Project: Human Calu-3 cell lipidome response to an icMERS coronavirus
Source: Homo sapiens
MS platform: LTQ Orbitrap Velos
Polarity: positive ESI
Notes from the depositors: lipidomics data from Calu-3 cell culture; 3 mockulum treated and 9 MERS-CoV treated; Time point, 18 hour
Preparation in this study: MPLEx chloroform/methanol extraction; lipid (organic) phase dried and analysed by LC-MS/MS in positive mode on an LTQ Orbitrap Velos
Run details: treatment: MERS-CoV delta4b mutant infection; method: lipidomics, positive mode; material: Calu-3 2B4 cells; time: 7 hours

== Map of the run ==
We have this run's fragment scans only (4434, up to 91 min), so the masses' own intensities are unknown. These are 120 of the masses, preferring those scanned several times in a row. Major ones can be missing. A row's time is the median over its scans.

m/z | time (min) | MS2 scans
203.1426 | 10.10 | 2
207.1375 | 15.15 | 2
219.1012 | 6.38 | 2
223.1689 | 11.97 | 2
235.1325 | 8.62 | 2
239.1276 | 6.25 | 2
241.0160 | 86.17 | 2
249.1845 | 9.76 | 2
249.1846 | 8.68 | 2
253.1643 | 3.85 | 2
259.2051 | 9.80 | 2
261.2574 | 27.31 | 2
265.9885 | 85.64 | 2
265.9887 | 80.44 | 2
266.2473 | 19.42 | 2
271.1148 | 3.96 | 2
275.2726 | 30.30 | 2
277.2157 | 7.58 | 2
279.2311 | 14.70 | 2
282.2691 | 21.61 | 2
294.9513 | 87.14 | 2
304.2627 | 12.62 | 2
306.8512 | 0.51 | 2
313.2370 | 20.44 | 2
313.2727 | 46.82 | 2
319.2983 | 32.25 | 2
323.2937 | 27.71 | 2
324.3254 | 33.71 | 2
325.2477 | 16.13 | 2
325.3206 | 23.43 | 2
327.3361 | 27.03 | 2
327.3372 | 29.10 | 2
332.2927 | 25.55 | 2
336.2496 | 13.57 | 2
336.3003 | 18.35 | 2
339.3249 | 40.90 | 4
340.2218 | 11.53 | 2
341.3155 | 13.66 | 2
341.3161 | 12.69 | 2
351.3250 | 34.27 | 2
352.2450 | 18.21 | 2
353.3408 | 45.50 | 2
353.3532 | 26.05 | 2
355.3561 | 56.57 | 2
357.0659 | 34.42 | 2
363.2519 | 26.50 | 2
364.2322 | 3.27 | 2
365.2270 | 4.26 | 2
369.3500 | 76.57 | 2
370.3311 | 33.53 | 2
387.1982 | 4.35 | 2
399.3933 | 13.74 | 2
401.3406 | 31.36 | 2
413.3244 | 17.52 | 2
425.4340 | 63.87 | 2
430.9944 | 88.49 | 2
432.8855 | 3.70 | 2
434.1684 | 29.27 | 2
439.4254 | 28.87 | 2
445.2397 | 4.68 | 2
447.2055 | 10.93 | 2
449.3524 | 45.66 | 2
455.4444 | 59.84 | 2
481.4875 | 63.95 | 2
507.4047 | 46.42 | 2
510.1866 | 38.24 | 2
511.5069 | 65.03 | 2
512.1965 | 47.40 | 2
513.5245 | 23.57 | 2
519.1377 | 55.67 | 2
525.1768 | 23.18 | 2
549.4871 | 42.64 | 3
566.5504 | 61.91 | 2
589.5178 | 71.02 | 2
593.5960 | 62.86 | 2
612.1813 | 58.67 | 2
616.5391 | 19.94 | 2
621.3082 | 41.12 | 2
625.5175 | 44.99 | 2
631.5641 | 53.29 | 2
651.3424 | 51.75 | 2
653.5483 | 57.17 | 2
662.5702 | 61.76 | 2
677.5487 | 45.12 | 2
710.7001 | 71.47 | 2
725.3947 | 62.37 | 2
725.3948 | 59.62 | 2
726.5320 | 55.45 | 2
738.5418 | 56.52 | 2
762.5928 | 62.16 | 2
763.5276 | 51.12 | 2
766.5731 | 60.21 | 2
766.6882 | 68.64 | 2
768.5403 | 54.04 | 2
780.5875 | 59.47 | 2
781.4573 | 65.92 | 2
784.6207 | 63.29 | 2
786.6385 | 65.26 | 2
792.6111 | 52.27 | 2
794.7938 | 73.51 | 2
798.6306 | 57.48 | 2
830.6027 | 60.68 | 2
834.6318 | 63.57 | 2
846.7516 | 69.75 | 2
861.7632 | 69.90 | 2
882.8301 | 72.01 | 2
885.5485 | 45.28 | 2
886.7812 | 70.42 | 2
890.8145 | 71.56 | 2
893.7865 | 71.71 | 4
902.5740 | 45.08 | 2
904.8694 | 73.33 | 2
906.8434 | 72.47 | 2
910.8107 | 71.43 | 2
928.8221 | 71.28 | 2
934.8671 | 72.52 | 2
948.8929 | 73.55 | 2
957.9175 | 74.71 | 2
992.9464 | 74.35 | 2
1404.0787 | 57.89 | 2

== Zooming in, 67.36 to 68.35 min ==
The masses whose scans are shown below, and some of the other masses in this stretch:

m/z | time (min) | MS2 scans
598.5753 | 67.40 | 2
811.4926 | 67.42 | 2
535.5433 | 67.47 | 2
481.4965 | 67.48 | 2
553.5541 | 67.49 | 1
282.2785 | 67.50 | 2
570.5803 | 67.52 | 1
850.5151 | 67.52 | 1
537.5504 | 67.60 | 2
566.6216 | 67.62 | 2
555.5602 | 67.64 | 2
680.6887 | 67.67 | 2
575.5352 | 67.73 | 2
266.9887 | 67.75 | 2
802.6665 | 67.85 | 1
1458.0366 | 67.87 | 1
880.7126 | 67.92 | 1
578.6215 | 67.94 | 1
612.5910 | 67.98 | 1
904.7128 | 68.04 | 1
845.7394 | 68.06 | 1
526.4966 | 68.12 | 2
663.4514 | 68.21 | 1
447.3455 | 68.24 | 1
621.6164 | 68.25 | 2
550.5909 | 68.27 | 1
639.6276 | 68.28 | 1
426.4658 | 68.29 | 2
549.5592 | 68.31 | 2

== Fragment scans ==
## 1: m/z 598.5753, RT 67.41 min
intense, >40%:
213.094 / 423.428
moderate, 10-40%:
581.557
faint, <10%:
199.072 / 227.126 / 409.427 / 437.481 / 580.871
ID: Tentative composition C37H76NO4+. This scan alone may not settle the call.

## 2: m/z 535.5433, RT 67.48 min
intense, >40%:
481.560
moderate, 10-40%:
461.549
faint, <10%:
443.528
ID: Reads as inorganic or metal-containing ion. This scan alone may not settle the call.

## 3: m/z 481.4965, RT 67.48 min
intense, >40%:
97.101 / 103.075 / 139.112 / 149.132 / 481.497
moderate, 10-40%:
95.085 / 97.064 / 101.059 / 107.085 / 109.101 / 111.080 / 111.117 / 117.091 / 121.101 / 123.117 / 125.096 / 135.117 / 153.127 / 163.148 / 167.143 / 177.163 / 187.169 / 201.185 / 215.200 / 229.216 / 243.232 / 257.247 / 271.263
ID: Tentative composition C32H65O2+. Class: Fatty Acyls.
Peak formulas, by exact mass: 481.497 C32H65O2+ precursor; 271.263 C17H35O2+; 257.247 C16H33O2+; 243.232 C15H31O2+; 229.216 C14H29O2+; 215.200 C13H27O2+; 201.185 C12H25O2+; 187.169 C11H23O2+; 177.163 C13H21+; 167.143 C11H19O+; 163.148 C12H19+; 153.127 C10H17O+; 149.132 C11H17+; 139.112 C9H15O+; 135.117 C10H15+; 125.096 C8H13O+; 123.117 C9H15+; 121.101 C9H13+; 117.091 C6H13O2+; 111.117 C8H15+; 111.080 C7H11O+; 109.101 C8H13+; 107.085 C8H11+; 103.075 C5H11O2+; 101.059 C5H9O2+; 97.101 C7H13+; 97.064 C6H9O+; 95.085 C7H11+

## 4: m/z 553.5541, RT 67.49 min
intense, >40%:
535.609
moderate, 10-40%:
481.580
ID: Reads as inorganic or metal-containing ion. This scan alone may not settle the call.

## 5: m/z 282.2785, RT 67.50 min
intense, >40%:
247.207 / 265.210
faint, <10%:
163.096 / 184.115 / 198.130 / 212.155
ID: Ion formula C18H36NO+; adduct and structure open. This scan alone may not settle the call. Much of the strong signal is not assigned to this ion.

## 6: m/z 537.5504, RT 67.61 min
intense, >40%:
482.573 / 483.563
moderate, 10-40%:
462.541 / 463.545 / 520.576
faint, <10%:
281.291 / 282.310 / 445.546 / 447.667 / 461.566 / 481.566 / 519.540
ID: Reads as inorganic or metal-containing ion.

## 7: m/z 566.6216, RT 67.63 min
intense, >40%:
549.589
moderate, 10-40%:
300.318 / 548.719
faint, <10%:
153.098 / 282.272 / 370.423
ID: Tentative composition C38H80NO+. This scan alone may not settle the call.

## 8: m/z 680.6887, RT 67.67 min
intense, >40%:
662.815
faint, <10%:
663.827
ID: Reads as inorganic or metal-containing ion.

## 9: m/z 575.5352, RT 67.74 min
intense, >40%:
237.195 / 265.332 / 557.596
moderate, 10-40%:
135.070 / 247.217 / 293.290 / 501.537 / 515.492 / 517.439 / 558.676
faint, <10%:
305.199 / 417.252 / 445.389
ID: Tentative composition C36H72NaO3+. Another ion of the same compound would help confirm this.

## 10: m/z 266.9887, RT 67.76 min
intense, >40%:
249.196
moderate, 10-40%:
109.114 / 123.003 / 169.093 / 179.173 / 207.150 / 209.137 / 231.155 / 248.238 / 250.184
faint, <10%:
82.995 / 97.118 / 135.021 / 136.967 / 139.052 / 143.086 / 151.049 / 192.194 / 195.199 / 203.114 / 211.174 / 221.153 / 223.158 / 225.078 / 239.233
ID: Reads as inorganic or metal-containing ion. This scan alone may not settle the call.

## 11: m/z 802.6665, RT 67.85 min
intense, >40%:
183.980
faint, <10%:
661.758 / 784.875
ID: Tentative composition C46H93NO7P+. This scan alone may not settle the call.

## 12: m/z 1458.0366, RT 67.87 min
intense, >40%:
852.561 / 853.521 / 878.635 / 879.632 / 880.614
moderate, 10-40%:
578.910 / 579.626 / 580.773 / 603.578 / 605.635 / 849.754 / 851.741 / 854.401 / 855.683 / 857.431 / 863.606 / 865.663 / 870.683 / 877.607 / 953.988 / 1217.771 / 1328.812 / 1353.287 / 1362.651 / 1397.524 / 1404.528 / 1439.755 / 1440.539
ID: Tentative composition C81H151O17P2+. Another ion of the same compound would help confirm this. Much of the strong signal is not assigned to this ion.

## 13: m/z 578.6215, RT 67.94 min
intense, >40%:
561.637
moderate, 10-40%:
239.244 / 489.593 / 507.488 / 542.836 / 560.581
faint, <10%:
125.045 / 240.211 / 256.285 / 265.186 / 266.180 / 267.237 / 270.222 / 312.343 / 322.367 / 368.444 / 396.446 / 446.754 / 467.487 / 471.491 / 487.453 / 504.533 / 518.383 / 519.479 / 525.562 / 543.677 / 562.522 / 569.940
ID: Ion formula C39H80NO+; adduct and structure open. This scan alone may not settle the call.

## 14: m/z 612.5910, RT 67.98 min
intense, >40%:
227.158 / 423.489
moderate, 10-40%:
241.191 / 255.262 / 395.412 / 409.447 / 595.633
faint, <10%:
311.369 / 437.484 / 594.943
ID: Tentative composition C38H78NO4+.

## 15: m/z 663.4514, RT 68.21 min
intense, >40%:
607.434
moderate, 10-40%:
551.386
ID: Ion formula C42H64O4P+; adduct and structure open. This scan alone may not settle the call. Much of the strong signal is not assigned to this ion.

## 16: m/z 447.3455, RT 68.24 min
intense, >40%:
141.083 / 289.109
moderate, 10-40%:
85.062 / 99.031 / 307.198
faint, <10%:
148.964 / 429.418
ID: Tentative composition C28H47O4+. Much of the strong signal is not assigned to this ion.

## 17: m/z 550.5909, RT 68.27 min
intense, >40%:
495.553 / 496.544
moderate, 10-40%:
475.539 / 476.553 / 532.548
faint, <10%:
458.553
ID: Tentative composition C37H76NO+.

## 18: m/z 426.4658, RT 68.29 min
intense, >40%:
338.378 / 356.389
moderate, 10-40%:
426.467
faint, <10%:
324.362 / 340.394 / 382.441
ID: Ion formula C28H60NO+; adduct and structure open. Class: Organonitrogen compounds.
Peak formulas, by exact mass: 426.467 C28H60NO+ precursor; 382.441 C26H56N+ (loss of C2H4O); 356.389 C23H50NO+ (loss of C5H10); 340.394 C23H50N+ (loss of C5H10O); 338.378 C23H48N+ (loss of C5H12O)

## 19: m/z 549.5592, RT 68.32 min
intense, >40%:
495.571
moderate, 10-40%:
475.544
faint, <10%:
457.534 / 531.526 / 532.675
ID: Tentative composition C37H73O2+. This scan alone may not settle the call.

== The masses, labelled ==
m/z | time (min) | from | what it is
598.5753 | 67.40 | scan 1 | tentatively C37H76NO4+
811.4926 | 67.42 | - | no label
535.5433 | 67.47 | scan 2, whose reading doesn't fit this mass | no label
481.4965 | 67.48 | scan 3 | tentatively C32H65O2+
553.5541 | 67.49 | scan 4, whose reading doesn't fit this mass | no label
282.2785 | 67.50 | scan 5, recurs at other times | probably C18H36NO+ (the spectrum may be mixed) (perhaps background, or a peak's tail)
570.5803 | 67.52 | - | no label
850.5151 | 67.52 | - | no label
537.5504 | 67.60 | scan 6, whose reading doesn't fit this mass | no label
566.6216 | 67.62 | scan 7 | tentatively C38H80NO+
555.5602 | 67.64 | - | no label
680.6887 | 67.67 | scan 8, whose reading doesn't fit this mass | no label
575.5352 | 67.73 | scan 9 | tentatively C36H72NaO3+
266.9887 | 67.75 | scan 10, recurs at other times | probably an inorganic or metal-containing ion (perhaps background, or a peak's tail)
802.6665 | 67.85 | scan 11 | tentatively C46H93NO7P+
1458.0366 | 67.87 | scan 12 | tentatively C81H151O17P2+ (the spectrum may be mixed)
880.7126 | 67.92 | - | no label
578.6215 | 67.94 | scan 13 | probably C39H80NO+
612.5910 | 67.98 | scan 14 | tentatively C38H78NO4+
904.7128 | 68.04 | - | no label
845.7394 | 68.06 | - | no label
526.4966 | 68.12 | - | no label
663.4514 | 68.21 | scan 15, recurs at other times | probably C42H64O4P+ (the spectrum may be mixed) (perhaps background, or a peak's tail)
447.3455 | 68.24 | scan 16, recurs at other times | tentatively C28H47O4+ (the spectrum may be mixed) (perhaps background, or a peak's tail)
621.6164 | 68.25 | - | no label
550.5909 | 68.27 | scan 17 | tentatively C37H76NO+
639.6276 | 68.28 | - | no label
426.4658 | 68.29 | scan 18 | C28H60NO+
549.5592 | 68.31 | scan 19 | tentatively C37H73O2+